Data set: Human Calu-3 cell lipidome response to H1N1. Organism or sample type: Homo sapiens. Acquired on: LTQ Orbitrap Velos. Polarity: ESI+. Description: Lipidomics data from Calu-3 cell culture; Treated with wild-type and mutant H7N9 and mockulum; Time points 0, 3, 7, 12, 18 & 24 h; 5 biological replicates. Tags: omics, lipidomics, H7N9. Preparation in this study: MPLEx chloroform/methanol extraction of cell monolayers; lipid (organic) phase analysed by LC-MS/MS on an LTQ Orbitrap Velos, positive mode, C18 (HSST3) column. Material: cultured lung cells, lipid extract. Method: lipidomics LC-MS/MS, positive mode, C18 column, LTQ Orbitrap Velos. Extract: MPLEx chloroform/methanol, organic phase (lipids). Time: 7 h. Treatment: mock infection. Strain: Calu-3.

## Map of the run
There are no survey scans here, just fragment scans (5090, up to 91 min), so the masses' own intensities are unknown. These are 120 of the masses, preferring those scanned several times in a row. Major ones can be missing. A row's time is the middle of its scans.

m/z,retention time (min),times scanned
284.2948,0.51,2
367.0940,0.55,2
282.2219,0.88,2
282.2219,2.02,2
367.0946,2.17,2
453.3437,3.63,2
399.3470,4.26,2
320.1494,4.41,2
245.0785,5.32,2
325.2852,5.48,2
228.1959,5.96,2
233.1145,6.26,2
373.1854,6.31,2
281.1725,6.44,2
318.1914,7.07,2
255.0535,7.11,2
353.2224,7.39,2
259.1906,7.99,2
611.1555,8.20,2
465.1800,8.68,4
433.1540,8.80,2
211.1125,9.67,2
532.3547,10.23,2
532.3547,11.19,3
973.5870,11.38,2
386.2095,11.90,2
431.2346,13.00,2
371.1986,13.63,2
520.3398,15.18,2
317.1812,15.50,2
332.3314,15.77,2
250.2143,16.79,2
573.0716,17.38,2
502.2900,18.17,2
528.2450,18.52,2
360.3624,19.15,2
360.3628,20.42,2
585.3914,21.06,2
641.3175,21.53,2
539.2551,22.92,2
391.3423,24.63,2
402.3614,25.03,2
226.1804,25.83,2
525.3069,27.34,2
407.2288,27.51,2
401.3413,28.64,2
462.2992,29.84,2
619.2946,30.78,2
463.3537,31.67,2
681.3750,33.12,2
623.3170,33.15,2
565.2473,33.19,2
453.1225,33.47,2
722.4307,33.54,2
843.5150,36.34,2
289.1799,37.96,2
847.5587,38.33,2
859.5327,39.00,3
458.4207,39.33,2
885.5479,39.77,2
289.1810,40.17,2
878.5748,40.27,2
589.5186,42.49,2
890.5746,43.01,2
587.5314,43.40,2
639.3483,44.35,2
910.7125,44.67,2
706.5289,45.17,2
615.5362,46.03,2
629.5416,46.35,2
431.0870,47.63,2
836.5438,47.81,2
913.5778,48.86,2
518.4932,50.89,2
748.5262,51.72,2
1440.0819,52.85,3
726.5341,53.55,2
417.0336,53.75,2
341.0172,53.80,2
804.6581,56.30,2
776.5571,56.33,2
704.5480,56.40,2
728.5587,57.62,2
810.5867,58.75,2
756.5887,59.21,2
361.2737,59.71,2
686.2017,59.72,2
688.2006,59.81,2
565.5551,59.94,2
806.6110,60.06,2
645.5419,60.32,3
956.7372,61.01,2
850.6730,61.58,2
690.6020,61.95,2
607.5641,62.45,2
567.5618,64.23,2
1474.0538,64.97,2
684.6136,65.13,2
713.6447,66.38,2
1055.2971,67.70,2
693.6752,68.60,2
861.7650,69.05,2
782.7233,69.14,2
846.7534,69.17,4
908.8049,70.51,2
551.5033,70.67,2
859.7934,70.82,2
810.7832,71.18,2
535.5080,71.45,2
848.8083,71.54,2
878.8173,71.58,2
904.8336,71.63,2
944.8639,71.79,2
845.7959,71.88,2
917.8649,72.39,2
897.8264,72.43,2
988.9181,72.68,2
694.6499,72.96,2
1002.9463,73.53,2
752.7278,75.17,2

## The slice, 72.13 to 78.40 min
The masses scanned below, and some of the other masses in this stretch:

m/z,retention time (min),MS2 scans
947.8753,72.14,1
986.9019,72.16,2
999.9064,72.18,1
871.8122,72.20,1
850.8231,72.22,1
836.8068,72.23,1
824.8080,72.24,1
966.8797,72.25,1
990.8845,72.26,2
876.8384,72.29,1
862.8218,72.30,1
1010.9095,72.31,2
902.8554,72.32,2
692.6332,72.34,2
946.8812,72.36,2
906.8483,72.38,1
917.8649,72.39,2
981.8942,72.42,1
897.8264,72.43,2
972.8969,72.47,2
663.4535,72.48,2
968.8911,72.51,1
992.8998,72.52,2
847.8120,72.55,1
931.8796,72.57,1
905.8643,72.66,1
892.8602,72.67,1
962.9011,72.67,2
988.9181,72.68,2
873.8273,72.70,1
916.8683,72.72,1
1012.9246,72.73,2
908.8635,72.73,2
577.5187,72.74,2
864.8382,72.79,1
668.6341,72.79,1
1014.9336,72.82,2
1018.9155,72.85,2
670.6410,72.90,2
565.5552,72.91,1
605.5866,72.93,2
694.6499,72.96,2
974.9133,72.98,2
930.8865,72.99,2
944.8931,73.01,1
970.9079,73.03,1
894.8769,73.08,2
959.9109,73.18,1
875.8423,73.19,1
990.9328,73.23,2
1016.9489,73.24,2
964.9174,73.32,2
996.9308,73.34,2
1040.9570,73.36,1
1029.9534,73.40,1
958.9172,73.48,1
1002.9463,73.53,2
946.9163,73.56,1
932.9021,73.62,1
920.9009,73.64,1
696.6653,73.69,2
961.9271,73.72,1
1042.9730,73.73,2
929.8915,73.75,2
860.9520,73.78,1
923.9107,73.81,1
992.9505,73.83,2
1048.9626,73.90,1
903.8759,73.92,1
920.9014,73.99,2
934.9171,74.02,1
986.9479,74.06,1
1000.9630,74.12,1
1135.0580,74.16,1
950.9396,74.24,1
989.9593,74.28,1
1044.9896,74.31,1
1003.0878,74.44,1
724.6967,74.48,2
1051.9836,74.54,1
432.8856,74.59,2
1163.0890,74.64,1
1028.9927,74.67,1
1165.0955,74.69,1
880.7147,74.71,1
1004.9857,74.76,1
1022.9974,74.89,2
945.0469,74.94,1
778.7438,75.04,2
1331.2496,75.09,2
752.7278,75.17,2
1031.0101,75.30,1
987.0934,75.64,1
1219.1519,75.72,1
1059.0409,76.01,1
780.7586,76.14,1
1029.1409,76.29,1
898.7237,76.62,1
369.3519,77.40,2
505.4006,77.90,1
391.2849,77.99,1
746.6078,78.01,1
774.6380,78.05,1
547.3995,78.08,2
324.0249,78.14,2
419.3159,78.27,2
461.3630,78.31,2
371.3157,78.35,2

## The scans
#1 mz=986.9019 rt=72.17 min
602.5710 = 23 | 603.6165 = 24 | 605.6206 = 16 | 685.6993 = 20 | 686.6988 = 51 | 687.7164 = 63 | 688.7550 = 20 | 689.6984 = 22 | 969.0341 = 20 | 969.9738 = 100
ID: Best ion formula, uncertain: C63H118NO6+. What was isolated is the M+2 isotope of that ion.

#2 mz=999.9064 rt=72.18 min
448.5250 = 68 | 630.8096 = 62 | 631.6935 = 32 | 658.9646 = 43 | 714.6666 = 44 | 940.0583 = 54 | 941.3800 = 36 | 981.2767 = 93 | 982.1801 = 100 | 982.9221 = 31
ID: Best ion formula, uncertain: C63H119N2O6+. This ion alone may not settle the call.

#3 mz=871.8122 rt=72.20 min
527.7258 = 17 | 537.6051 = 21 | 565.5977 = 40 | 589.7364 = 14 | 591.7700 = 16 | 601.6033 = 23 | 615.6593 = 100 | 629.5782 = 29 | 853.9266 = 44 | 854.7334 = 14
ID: Best ion formula, uncertain: C57H107O5+. This scan alone may not settle the call.

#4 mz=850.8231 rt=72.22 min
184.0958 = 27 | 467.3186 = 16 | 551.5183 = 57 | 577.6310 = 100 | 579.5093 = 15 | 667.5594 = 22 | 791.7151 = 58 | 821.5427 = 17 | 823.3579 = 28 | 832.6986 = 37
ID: Best ion formula, uncertain: C54H108NO5+.

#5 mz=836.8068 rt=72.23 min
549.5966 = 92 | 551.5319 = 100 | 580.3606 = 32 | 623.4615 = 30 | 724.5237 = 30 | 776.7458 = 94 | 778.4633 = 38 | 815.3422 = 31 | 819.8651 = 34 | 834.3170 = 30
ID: Best ion formula, uncertain: C53H106NO5+.

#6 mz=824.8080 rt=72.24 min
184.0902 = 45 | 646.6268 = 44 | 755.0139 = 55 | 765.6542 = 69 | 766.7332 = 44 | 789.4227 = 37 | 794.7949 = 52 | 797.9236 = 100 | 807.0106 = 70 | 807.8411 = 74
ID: Best ion formula, uncertain: C52H106NO5+. This scan alone may not settle the call.

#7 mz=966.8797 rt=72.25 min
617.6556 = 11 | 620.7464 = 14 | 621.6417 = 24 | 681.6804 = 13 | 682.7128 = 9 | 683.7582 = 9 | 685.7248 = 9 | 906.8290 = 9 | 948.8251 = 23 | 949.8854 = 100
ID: Best ion formula, uncertain: C63H114NO5+. What was isolated is the M+2 isotope of that ion.

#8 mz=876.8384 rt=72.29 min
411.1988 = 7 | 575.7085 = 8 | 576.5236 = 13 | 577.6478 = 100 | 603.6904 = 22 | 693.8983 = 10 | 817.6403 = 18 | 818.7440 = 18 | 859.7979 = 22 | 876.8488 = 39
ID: Best ion formula, uncertain: C56H110NO5+. This scan alone may not settle the call.

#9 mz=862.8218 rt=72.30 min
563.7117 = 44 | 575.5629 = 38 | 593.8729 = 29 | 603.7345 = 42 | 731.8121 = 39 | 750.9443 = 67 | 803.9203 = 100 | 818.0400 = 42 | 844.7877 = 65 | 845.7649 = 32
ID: Best ion formula, uncertain: C55H108NO5+. This ion alone may not settle the call.

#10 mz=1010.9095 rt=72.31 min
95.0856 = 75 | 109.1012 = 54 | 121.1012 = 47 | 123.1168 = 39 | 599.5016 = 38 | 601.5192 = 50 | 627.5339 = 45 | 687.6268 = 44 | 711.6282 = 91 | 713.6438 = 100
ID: triacylglycerol; TG 62:5; C65H116O6; [M+NH4]+.
Peak formulas, by exact mass:
713.6438 C47H85O4+
711.6282 C47H83O4+
687.6268 C45H83O4+
627.5339 C41H71O4+
601.5192 C39H69O4+
599.5016 C39H67O4+
123.1168 C9H15+
121.1012 C9H13+
109.1012 C8H13+
95.0856 C7H11+

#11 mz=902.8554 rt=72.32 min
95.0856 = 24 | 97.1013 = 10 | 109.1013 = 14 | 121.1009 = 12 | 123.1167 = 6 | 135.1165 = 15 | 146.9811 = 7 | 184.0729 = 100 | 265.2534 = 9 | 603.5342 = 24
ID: Low-mass fragments fit 135.1165 C10H15+, 123.1167 C9H15+, 121.1009 C9H13+, 109.1013 C8H13+, 97.1013 C7H13+, 95.0856 C7H11+.

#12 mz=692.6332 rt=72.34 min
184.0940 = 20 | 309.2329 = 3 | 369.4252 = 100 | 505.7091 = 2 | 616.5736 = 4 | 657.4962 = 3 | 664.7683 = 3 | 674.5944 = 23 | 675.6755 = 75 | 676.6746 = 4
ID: Best ion formula, uncertain: C47H82NO2+. This scan alone may not settle the call. Much of the strong signal is not assigned to this ion.

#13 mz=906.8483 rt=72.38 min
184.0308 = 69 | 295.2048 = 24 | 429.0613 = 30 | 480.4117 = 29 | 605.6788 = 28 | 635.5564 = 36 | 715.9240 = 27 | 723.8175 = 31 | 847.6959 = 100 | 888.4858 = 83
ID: Best ion formula, uncertain: C57H112NO6+.

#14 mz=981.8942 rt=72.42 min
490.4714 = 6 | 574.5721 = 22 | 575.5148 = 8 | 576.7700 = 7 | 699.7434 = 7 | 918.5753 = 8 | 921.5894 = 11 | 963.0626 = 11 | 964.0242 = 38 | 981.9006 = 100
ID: Best ion formula, uncertain: C63H117N2O5+. This ion alone may not settle the call.

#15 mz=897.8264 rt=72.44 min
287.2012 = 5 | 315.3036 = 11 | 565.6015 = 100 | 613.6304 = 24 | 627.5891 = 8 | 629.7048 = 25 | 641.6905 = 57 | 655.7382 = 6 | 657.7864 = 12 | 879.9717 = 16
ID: Composition C59H109O5+; not identified further. This scan alone may not settle the call.

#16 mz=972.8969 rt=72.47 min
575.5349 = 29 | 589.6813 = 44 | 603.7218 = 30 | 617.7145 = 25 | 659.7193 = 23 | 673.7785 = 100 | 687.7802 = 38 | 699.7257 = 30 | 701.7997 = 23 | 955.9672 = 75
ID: Best ion formula, uncertain: C62H118NO6+.

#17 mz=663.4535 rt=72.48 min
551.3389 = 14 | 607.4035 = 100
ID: Composition C42H64O4P+; not identified further. This scan alone may not settle the call.

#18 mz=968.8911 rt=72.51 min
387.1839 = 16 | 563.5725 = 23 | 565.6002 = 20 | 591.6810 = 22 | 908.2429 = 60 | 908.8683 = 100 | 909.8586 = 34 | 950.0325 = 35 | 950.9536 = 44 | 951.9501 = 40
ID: Best ion formula, uncertain: C63H116NO5+. What was isolated is the M+2 isotope of that ion.

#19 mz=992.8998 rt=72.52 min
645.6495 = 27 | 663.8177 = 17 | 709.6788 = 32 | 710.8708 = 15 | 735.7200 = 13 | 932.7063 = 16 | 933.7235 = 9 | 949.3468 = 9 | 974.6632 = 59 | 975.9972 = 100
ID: Best ion formula, uncertain: C65H118NO5+. This scan alone may not settle the call.

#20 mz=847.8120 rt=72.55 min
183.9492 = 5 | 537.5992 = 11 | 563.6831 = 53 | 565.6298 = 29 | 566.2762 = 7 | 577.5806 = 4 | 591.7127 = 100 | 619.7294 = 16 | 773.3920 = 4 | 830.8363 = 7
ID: Best ion formula, uncertain: C55H107O5+. This scan alone may not settle the call. Much of the strong signal is not assigned to this ion.

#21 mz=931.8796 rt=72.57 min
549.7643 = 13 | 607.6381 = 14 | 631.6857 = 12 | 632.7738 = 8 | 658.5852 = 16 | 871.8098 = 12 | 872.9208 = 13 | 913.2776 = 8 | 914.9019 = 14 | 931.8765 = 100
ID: Best ion formula, uncertain: C59H115N2O5+. This ion alone may not settle the call.

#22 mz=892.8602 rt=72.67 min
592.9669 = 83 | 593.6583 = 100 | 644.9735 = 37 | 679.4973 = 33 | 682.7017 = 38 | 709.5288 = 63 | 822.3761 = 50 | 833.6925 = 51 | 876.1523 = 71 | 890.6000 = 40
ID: Best ion formula, uncertain: C57H112NO5+. What was isolated is the M+2 isotope of that ion.

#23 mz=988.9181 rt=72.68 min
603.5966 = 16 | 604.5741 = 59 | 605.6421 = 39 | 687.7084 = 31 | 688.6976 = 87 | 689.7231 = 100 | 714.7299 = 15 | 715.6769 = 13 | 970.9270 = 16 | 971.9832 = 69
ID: Composition C63H120NO6+; not identified further. What was isolated is the M+2 isotope of that ion.

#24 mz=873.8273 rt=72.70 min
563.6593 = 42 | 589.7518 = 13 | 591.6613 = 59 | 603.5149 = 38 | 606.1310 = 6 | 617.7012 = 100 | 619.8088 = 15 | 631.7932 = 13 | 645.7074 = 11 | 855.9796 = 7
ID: Best ion formula, uncertain: C57H109O5+.

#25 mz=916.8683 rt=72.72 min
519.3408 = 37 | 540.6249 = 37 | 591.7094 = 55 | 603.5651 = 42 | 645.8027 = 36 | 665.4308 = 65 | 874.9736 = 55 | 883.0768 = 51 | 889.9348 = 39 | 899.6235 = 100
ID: Best ion formula, uncertain: C59H114NO5+. This scan alone may not settle the call.

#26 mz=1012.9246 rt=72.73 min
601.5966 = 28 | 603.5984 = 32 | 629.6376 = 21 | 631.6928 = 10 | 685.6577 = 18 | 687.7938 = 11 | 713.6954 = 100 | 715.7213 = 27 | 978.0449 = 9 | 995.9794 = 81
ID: Best ion formula, uncertain: C65H122NO6+. This scan alone may not settle the call.

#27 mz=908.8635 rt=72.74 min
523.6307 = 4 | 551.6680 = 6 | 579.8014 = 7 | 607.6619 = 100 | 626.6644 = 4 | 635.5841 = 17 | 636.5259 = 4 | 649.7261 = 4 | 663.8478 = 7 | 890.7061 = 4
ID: Composition C57H114NO6+; not identified further. Class: Glycerolipids.

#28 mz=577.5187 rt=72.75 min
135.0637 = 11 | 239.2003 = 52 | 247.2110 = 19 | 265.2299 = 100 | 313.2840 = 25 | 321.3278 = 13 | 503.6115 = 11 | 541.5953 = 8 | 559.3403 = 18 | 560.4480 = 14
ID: Best ion formula, uncertain: C37H69O4+.

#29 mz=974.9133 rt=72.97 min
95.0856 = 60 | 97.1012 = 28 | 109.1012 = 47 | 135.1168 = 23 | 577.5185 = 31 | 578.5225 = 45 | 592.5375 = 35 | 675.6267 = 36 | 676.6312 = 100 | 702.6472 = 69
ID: [M+NH4]+ of TG 59:2, C62H116O6 (rule-based lipid annotation).
Peak formulas, by exact mass:
675.6267 C44H83O4+
577.5185 C37H69O4+
135.1168 C10H15+
109.1012 C8H13+
97.1012 C7H13+
95.0856 C7H11+

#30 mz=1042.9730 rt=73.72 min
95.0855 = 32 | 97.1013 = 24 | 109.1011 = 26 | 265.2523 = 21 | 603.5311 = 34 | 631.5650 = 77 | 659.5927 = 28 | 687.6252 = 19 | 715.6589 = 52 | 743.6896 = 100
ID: Likely formula C67H124O6 ([M+NH4]+, ion C67H128NO6+). Class: Glycerolipids.
Peak formulas, by exact mass:
743.6896 C49H91O4+
715.6589 C47H87O4+
687.6252 C45H83O4+
631.5650 C41H75O4+
603.5311 C39H71O4+
265.2523 C18H33O+
109.1011 C8H13+
97.1013 C7H13+
95.0855 C7H11+

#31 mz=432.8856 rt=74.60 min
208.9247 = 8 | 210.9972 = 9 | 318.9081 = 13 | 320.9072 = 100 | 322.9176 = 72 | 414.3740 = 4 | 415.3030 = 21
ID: Likely inorganic or metal-containing ion. This scan alone may not settle the call.

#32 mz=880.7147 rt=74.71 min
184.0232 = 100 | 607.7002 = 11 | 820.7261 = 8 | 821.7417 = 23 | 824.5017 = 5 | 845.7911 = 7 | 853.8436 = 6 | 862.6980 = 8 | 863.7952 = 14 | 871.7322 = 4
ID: Best ion formula, uncertain: C52H99NO7P+.

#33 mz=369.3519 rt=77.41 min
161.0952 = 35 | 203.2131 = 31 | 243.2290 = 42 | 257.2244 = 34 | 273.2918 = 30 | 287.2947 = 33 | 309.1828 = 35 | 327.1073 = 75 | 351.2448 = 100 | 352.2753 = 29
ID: Composition C27H45+; not identified further. This scan alone may not settle the call. Much of the strong signal is not assigned to this ion.

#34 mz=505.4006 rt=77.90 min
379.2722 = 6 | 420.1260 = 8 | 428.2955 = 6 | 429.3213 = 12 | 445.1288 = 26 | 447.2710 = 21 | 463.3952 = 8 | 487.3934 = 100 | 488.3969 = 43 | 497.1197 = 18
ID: Candidate ion formulas, none certain: C33H54NaO2+ 0.16.

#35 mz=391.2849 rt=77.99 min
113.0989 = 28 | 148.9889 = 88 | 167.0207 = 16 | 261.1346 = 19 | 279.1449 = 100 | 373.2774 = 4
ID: Best ion formula, uncertain: C24H39O4+. This ion alone may not settle the call. Much of the strong signal is not assigned to this ion.

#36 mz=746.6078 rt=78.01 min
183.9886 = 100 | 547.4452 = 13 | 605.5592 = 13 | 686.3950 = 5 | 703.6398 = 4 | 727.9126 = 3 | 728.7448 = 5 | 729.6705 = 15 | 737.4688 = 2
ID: Best ion formula, uncertain: C42H85NO7P+. This scan alone may not settle the call.

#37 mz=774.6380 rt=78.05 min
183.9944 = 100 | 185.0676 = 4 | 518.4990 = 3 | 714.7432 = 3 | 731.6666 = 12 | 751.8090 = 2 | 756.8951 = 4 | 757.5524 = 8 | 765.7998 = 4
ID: Best ion formula, uncertain: C44H89NO7P+. This scan alone may not settle the call.

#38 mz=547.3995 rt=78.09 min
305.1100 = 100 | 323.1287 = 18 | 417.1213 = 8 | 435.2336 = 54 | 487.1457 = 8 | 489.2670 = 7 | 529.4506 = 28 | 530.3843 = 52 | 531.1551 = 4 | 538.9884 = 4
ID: Composition C33H55O6+; not identified further. This scan alone may not settle the call. Much of the strong signal is not assigned to this ion.

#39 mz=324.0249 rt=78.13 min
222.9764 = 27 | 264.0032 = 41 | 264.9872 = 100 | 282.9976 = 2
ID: Likely inorganic or metal-containing ion. This scan alone may not settle the call.

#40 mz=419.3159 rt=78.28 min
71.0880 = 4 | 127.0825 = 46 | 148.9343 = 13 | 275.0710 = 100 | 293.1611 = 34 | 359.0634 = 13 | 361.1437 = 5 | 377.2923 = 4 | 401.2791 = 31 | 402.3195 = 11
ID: Best ion formula, uncertain: C26H43O4+. This scan alone may not settle the call. Much of the strong signal is not assigned to this ion.

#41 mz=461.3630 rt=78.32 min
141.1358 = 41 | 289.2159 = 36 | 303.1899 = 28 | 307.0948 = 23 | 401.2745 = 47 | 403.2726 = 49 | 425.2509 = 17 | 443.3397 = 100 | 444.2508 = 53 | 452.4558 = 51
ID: Best ion formula, uncertain: C29H49O4+. This scan alone may not settle the call. Much of the strong signal is not assigned to this ion.

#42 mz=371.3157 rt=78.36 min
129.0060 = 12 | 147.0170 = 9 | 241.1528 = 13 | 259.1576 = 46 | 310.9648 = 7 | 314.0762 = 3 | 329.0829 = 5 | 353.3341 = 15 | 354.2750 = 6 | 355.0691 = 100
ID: Composition C22H43O4+; not identified further. This scan alone may not settle the call. Much of the strong signal is not assigned to this ion.

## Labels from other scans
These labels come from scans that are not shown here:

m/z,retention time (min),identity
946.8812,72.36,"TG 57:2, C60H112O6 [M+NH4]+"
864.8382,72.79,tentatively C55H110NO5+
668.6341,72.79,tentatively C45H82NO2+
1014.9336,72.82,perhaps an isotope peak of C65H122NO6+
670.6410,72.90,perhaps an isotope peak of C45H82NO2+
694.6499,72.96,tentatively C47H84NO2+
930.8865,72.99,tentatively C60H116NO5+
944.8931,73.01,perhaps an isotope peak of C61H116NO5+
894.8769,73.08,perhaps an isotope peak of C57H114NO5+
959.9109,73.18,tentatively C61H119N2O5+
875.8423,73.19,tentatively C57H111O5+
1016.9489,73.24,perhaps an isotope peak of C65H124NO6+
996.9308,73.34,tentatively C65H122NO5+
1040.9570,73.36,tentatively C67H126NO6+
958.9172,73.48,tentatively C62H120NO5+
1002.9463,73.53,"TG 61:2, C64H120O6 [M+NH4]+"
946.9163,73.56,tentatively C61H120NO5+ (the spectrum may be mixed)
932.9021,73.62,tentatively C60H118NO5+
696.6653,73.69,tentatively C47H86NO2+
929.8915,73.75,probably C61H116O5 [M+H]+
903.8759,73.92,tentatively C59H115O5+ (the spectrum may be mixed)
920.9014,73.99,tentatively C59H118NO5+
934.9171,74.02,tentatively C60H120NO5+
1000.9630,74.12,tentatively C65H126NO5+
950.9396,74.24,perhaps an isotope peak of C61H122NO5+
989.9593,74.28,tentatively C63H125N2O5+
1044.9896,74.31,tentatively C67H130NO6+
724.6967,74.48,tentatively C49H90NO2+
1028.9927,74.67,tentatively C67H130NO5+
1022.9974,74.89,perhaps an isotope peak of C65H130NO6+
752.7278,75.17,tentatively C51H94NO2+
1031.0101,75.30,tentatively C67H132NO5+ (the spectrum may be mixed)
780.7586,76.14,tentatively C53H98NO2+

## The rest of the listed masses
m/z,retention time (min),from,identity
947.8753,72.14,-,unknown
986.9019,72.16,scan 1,perhaps an isotope peak of C63H118NO6+
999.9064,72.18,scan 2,tentatively C63H119N2O6+
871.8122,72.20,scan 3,tentatively C57H107O5+
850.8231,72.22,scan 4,tentatively C54H108NO5+
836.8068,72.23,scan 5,tentatively C53H106NO5+
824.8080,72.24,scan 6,tentatively C52H106NO5+
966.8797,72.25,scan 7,perhaps an isotope peak of C63H114NO5+
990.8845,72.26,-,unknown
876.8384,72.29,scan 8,tentatively C56H110NO5+
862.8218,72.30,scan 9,tentatively C55H108NO5+
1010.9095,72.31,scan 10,"TG 62:5, C65H116O6 [M+NH4]+"
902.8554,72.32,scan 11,unknown
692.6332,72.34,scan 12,tentatively C47H82NO2+ (the spectrum may be mixed)
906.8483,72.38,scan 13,tentatively C57H112NO6+
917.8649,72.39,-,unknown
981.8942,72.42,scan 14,tentatively C63H117N2O5+
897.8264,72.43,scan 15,probably C59H109O5+
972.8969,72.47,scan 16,tentatively C62H118NO6+
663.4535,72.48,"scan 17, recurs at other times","probably C42H64O4P+ (perhaps background, or a peak's tail)"
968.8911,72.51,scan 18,perhaps an isotope peak of C63H116NO5+
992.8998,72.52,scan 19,tentatively C65H118NO5+
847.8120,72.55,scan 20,tentatively C55H107O5+ (the spectrum may be mixed)
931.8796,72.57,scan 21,tentatively C59H115N2O5+
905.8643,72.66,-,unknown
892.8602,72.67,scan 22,perhaps an isotope peak of C57H112NO5+
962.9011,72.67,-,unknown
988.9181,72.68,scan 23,perhaps an isotope peak of C63H120NO6+
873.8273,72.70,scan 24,tentatively C57H109O5+
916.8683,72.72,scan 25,tentatively C59H114NO5+
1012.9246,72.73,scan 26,tentatively C65H122NO6+
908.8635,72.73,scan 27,C57H114NO6+
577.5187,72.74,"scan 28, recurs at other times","tentatively C37H69O4+ (perhaps background, or a peak's tail)"
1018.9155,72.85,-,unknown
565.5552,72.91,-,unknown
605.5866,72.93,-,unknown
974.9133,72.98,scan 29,"TG 59:2, C62H116O6 [M+NH4]+"
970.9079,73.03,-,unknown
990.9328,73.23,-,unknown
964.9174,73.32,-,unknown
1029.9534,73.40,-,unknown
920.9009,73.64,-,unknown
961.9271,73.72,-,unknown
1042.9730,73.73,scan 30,probably C67H124O6 [M+NH4]+
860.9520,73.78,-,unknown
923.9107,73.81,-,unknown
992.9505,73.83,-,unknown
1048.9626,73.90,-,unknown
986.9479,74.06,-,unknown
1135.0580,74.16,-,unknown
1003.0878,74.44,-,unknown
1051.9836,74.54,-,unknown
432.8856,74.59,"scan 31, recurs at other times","probably an inorganic or metal-containing ion (perhaps background, or a peak's tail)"
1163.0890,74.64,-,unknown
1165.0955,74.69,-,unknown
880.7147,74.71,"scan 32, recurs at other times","tentatively C52H99NO7P+ (perhaps background, or a peak's tail)"
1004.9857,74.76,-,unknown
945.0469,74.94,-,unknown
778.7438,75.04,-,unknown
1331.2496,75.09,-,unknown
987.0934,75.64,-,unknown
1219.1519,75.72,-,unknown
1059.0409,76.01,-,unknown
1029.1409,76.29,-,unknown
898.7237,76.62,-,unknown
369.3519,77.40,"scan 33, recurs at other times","probably C27H45+ (the spectrum may be mixed) (perhaps background, or a peak's tail)"
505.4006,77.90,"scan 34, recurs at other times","unknown (perhaps background, or a peak's tail)"
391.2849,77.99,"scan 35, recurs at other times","tentatively C24H39O4+ (the spectrum may be mixed) (perhaps background, or a peak's tail)"
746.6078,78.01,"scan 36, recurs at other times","tentatively C42H85NO7P+ (perhaps background, or a peak's tail)"
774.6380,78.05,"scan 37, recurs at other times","tentatively C44H89NO7P+ (perhaps background, or a peak's tail)"
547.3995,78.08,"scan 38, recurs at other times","probably C33H55O6+ (the spectrum may be mixed) (perhaps background, or a peak's tail)"
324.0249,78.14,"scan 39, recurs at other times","probably an inorganic or metal-containing ion (perhaps background, or a peak's tail)"
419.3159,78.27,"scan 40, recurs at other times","tentatively C26H43O4+ (the spectrum may be mixed) (perhaps background, or a peak's tail)"
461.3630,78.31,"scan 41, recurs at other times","tentatively C29H49O4+ (the spectrum may be mixed) (perhaps background, or a peak's tail)"
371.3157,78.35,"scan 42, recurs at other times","probably C22H43O4+ (the spectrum may be mixed) (perhaps background, or a peak's tail)"